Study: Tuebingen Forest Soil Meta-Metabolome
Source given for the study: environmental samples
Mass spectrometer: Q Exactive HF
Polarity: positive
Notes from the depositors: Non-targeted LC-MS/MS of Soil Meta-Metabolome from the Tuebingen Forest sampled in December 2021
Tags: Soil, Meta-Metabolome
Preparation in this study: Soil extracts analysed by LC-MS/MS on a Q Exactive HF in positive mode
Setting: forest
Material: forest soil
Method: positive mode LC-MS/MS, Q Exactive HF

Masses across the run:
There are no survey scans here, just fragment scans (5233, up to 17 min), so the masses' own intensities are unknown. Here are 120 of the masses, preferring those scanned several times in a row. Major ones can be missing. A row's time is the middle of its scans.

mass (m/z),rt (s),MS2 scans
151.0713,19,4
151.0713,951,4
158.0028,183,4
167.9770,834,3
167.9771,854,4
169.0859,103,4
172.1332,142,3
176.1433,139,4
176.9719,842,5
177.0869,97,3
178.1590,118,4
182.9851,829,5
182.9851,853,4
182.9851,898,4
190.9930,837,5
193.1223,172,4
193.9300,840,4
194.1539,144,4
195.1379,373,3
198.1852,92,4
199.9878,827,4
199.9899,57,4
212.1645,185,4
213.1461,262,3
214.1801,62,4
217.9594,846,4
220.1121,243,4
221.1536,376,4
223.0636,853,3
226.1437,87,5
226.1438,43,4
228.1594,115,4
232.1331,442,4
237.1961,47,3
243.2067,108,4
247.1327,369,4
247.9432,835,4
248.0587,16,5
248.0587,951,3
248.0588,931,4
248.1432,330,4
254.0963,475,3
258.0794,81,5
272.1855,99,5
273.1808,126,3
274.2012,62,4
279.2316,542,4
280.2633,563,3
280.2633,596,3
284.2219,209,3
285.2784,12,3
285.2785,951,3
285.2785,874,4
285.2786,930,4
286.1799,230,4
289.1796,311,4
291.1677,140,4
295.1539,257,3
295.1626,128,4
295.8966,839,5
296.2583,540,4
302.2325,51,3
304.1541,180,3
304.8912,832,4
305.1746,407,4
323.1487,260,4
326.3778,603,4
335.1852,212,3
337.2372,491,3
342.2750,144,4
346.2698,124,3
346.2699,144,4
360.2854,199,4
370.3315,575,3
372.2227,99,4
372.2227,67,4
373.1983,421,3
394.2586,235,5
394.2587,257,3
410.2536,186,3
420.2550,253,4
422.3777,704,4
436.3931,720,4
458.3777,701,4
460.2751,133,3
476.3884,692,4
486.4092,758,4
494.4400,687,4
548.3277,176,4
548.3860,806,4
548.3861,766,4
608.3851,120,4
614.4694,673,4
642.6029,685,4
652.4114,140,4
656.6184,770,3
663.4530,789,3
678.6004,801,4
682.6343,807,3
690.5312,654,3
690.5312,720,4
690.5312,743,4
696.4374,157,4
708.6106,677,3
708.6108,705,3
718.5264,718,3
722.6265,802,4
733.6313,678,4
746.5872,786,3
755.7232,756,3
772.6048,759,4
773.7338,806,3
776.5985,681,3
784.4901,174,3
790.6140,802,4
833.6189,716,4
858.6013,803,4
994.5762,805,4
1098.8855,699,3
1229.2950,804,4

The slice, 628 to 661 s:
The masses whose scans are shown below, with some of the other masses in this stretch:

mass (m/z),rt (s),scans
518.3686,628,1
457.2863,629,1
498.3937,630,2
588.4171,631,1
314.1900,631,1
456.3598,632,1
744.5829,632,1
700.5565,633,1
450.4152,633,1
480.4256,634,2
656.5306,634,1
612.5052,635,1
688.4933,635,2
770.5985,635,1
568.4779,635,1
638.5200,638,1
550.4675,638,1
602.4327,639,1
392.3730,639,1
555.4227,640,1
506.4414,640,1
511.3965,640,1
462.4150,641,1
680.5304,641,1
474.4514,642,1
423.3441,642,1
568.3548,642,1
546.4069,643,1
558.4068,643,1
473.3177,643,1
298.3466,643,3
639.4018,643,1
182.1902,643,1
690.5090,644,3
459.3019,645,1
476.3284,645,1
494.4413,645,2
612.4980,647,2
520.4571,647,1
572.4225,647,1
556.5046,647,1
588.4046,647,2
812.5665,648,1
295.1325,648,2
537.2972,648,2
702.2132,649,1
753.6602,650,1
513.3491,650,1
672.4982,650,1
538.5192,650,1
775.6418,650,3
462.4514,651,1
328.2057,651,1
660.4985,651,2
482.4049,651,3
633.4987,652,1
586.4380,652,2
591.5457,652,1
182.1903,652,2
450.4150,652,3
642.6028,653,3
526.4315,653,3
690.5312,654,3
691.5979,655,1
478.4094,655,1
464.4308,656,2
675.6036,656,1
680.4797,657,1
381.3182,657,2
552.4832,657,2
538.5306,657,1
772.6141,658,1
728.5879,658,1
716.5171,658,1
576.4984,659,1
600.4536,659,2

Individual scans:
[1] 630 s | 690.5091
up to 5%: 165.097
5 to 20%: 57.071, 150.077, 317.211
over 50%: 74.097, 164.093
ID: Tentative composition C44H68NO5+. (p = 0.84).
Fragment ions: 57.071 C4H9+; 317.211 C20H29O3+

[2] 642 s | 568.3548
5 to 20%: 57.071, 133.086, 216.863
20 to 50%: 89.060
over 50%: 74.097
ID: Low-mass fragments fit 89.060 C4H9O2+, 74.097 C4H12N+.

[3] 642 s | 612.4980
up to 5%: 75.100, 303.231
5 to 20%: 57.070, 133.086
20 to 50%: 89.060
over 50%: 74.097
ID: The ion is C39H66NO4+. (p = 0.98).
Fragment ions: 57.070 C4H9+

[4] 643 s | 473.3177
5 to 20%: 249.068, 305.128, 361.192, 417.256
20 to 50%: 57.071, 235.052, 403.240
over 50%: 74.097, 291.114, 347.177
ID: Losses from the precursor: C4H8 to 417.256. Low-mass fragments fit 74.097 C4H12N+.

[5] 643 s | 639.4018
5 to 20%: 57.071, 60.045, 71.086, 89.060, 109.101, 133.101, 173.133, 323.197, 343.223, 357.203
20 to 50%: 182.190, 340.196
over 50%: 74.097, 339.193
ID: The ion is C40H56NaO5+. This ion alone may not settle the call.

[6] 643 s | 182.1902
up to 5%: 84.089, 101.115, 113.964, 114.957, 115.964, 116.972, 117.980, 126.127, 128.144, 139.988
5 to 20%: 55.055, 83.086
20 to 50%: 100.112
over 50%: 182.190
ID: The ion is C12H24N+. (p = 1.00). Class: Organonitrogen compounds.
Fragment ions: 55.055 C4H7+; 83.086 C6H11+; 100.112 C6H14N+; 126.127 C8H16N+; 128.144 C8H18N+; 182.190 C12H24N+ (precursor)

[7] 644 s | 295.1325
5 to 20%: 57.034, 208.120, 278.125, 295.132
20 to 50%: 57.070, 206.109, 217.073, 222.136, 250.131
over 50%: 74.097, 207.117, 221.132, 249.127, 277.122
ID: Ion C19H19O3+, likely [M+H]+ of C19H18O3; structure open. (p = 0.97).
Possible structures for C19H18O3 [M+H]+ (probability): Tanshinone Iia, Cc1coc2c1C(=O)C(=O)c1c-2ccc2c1CCCC2(C)C (0.19); none of these (0.81)
Fragment ions: 57.034 C3H5O+; 57.070 C4H9+; 206.109 C16H14+•; 207.117 C16H15+; 221.132 C17H17+; 249.127 C18H17O+; 277.122 C19H17O2+; 295.132 C19H19O3+ (precursor)

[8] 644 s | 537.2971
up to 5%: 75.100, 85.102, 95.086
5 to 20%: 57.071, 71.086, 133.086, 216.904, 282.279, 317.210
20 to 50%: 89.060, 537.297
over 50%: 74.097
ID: Low-mass fragments fit 89.060 C4H9O2+, 74.097 C4H12N+.

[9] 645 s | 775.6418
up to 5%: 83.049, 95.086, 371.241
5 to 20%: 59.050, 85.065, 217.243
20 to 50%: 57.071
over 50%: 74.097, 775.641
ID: Low-mass fragments fit 85.065 C5H9O+, 74.097 C4H12N+, 59.050 C3H7O+.

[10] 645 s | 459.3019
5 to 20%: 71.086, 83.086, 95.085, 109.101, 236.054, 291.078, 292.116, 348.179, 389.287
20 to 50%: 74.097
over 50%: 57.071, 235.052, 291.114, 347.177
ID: Ion C28H44O3P+, likely [M+H]+ of C28H43O3P; structure open. (p = 0.86). Class: Benzene and substituted derivatives. This scan alone may not settle the call.
Possible structures for C28H43O3P [M+H]+ (probability): bis(2,4-ditert-butylphenyl) hydrogen phosphite, CC(C)(C)c1ccc(OP(O)Oc2ccc(C(C)(C)C)cc2C(C)(C)C)c(C(C)(C)C)c1 (0.12); bis(3,4-ditert-butylphenyl) hydrogen phosphite, CC(C)(C)c1ccc(OP(O)Oc2ccc(C(C)(C)C)c(C(C)(C)C)c2)cc1C(C)(C)C (0.03); none of these (0.85)
Fragment ions: 57.071 C4H9+; 71.086 C5H11+; 83.086 C6H11+; 95.085 C7H11+; 109.101 C8H13+; 235.052 C12H12O3P+; 291.114 C16H20O3P+; 347.177 C20H28O3P+

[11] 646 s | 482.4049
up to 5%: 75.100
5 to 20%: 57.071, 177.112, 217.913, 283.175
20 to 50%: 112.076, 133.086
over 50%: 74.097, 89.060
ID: The ion is C25H56NO7+. (p = 0.95). Class: Organooxygen compounds.
Fragment ions: 57.071 C4H9+; 283.175 C12H27O7+

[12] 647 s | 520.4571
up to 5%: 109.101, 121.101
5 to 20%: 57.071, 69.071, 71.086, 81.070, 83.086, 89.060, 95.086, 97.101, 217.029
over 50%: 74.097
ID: The ion is C29H62NO6+. This ion alone may not settle the call. (p = 0.95).
Fragment ions: 57.071 C4H9+; 69.071 C5H9+; 71.086 C5H11+; 74.097 C4H12N+; 81.070 C6H9+; 83.086 C6H11+; 95.086 C7H11+; 97.101 C7H13+; 109.101 C8H13+

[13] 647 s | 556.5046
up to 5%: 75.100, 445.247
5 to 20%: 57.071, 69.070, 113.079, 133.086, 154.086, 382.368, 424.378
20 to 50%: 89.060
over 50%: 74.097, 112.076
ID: Low-mass fragments fit 154.086 C8H12NO2+, 112.076 C6H10NO+, 89.060 C4H9O2+, 74.097 C4H12N+, 69.070 C5H9+.

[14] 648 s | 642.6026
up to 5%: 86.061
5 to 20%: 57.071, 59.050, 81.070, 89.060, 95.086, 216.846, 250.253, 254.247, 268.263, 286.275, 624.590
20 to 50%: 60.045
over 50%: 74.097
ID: [M+H]+ of Cer 39:0;O4, C39H79NO5. (p = 0.91).
Fragment ions: 57.071 C4H9+; 59.050 C3H7O+; 60.045 C2H6NO+; 74.097 C4H12N+; 81.070 C6H9+; 86.061 C4H8NO+; 95.086 C7H11+; 250.253 C17H32N+; 254.247 C16H32NO+; 268.263 C17H34NO+; 286.275 C17H36NO2+

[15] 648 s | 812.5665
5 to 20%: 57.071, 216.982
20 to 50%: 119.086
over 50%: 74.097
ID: Low-mass fragments fit 119.086 C9H11+, 74.097 C4H12N+.

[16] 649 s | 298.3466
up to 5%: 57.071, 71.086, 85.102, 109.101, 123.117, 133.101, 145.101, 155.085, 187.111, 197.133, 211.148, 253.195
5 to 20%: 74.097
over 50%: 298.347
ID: The ion is C20H44N+. (p = 0.96). Class: Organonitrogen compounds.
Fragment ions: 57.071 C4H9+; 71.086 C5H11+; 74.097 C4H12N+; 85.102 C6H13+; 298.347 C20H44N+ (precursor)

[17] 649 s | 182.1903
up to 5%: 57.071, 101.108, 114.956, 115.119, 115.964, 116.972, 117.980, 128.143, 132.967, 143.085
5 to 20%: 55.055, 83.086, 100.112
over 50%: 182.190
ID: The ion is C12H24N+. (p = 1.00). Class: Organonitrogen compounds.
Fragment ions: 55.055 C4H7+; 57.071 C4H9+; 83.086 C6H11+; 100.112 C6H14N+; 128.143 C8H18N+; 182.190 C12H24N+ (precursor)

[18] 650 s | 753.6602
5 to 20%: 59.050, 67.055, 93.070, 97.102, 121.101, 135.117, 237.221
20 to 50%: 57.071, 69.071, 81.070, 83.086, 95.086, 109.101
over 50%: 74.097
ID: Low-mass fragments fit 135.117 C10H15+, 109.101 C8H13+, 97.102 C7H13+, 95.086 C7H11+, 93.070 C7H9+, 83.086 C6H11+, 81.070 C6H9+, 74.097 C4H12N+.

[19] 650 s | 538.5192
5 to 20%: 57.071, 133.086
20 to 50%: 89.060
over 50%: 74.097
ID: Tentative composition C34H68NO3+. (p = 0.84).
Fragment ions: 57.071 C4H9+; 74.097 C4H12N+

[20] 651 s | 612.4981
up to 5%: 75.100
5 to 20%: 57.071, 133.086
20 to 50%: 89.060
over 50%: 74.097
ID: The ion is C39H66NO4+. (p = 0.98).
Fragment ions: 57.071 C4H9+

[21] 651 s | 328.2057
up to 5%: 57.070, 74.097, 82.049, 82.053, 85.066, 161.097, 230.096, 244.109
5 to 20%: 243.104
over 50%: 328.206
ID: Formula candidates: C24H26N+ 0.89. Assuming C24H26N+: fragment formulas: 230.096 C17H12N+, 74.097 C4H12N+, 57.070 C4H9+.

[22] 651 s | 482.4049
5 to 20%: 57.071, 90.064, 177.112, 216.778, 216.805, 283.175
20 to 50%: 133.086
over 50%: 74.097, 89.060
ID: The ion is C25H56NO7+. (p = 0.95). Class: Organooxygen compounds.
Fragment ions: 57.071 C4H9+; 283.175 C12H27O7+

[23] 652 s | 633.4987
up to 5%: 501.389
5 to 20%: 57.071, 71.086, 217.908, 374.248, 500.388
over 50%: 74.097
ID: Low-mass fragments fit 74.097 C4H12N+. Formula candidates: C41H65N2O3+ 0.13.

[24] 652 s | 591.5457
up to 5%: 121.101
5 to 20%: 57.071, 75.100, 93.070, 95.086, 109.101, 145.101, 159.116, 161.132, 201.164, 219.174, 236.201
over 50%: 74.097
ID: Formula candidates: C37H71N2O3+ 0.68. Top candidate: [M+H]+ of C37H70N2O3. Assuming C37H71N2O3+: fragments: 236.201 C15H26NO+, 219.174 C15H23O+, 201.164 C15H21+, 161.132 C12H17+, 109.101 C8H13+, 95.086 C7H11+, 93.070 C7H9+, 74.097 C4H12N+, 57.071 C4H9+.

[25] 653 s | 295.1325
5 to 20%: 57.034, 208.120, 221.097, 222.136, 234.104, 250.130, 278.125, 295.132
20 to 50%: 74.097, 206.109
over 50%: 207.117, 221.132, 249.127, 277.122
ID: Ion C19H19O3+, likely [M+H]+ of C19H18O3; structure open. (p = 0.97).
Possible structures for C19H18O3 [M+H]+ (probability): Tanshinone Iia, Cc1coc2c1C(=O)C(=O)c1c-2ccc2c1CCCC2(C)C (0.19); none of these (0.81)
Fragment ions: 57.034 C3H5O+; 206.109 C16H14+•; 207.117 C16H15+; 221.097 C16H13O+; 221.132 C17H17+; 234.104 C17H14O+•; 249.127 C18H17O+; 277.122 C19H17O2+; 295.132 C19H19O3+ (precursor)

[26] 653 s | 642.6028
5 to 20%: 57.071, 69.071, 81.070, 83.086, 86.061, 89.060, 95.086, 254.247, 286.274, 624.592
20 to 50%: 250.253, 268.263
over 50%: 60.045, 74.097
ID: [M+H]+ of Cer 39:0;O4, C39H79NO5. (p = 0.91).
Fragment ions: 57.071 C4H9+; 60.045 C2H6NO+; 69.071 C5H9+; 74.097 C4H12N+; 81.070 C6H9+; 83.086 C6H11+; 86.061 C4H8NO+; 95.086 C7H11+; 250.253 C17H32N+; 254.247 C16H32NO+; 268.263 C17H34NO+; 286.274 C17H36NO2+; 624.592 C39H78NO4+

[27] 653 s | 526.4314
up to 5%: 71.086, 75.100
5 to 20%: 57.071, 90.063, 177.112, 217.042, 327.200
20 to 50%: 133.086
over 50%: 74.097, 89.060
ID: Tentative composition C27H60NO8+. (p = 0.62). Class: Organooxygen compounds.
Fragment ions: 57.071 C4H9+; 71.086 C5H11+

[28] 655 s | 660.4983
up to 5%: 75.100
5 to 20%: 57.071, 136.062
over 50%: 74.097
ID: Low-mass fragments fit 136.062 C5H6N5+, 74.097 C4H12N+.

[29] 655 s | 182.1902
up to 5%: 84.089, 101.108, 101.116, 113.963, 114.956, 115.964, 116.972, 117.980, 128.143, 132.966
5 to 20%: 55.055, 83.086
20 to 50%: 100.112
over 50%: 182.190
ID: The ion is C12H24N+. (p = 1.00).
Fragment ions: 55.055 C4H7+; 83.086 C6H11+; 100.112 C6H14N+; 128.143 C8H18N+; 182.190 C12H24N+ (precursor)

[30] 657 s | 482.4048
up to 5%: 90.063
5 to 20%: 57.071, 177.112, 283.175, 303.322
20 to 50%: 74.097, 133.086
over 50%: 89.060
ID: The ion is C25H56NO7+. (p = 0.95).
Fragment ions: 57.071 C4H9+; 283.175 C12H27O7+

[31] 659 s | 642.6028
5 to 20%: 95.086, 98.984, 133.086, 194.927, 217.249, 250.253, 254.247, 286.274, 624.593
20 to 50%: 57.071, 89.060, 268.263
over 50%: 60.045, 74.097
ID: [M+H]+ of Cer 39:0;O4, C39H79NO5. (p = 0.91).
Fragment ions: 57.071 C4H9+; 60.045 C2H6NO+; 74.097 C4H12N+; 95.086 C7H11+; 250.253 C17H32N+; 254.247 C16H32NO+; 268.263 C17H34NO+; 286.274 C17H36NO2+; 624.593 C39H78NO4+

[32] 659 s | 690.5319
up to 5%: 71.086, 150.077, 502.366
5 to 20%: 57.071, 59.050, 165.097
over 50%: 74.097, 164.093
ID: Low-mass fragments fit 164.093 C7H10N5+, 74.097 C4H12N+.

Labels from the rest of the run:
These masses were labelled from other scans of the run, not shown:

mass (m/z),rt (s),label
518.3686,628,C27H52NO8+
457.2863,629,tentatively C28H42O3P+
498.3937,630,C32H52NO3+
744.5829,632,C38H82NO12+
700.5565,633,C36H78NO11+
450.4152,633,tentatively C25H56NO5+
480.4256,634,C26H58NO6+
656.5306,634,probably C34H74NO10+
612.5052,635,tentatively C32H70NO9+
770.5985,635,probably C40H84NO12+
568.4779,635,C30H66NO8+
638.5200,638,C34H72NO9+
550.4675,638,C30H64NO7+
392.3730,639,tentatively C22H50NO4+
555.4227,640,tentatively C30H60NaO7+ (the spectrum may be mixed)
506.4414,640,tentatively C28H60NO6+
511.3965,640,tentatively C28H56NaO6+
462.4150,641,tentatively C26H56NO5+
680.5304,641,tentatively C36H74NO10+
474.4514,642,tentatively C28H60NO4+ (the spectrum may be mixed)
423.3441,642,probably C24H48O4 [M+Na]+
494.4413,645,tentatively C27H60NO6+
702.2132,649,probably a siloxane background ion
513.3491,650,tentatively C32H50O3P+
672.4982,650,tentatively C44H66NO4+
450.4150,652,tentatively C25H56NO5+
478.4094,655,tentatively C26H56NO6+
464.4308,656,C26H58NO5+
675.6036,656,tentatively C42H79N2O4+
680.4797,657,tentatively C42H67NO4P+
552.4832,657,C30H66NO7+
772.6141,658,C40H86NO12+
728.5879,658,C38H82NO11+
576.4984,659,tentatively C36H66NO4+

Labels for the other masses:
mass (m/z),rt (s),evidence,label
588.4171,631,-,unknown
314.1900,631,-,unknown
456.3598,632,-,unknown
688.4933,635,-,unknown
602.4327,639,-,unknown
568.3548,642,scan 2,unknown
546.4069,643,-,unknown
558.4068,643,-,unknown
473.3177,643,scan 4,unknown
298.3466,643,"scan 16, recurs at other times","C20H44N+ (perhaps background, or a peak's tail)"
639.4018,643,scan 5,probably C40H56NaO5+
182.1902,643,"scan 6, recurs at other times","C12H24N+ (perhaps background, or a peak's tail)"
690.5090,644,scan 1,tentatively C44H68NO5+
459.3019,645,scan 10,probably C28H43O3P [M+H]+
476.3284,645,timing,probably [M+NH4]+ of the molecule that gives 459.3019 (C28H43O3P)
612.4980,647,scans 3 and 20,C39H66NO4+
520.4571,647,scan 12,probably C29H62NO6+
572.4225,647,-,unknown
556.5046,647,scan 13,unknown
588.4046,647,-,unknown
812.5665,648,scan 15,unknown
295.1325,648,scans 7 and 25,probably C19H18O3 [M+H]+
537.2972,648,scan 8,unknown
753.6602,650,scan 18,unknown
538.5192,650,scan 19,tentatively C34H68NO3+
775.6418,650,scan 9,unknown
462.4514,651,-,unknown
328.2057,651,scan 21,unknown
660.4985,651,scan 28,unknown
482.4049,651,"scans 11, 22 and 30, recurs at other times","C25H56NO7+ (perhaps background, or a peak's tail)"
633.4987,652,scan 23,unknown
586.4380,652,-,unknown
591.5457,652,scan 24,unknown
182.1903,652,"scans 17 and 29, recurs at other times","C12H24N+ (perhaps background, or a peak's tail)"
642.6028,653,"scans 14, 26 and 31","Cer 39:0;O4, C39H79NO5 [M+H]+"
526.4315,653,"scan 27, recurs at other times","tentatively C27H60NO8+ (perhaps background, or a peak's tail)"
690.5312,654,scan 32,unknown
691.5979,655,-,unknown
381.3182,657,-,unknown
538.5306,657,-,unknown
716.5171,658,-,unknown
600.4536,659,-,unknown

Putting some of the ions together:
- At 645 s, 2 masses probably come from one molecule, C28H43O3P: 459.3019 [M+H]+ and 476.3284 [M+NH4]+.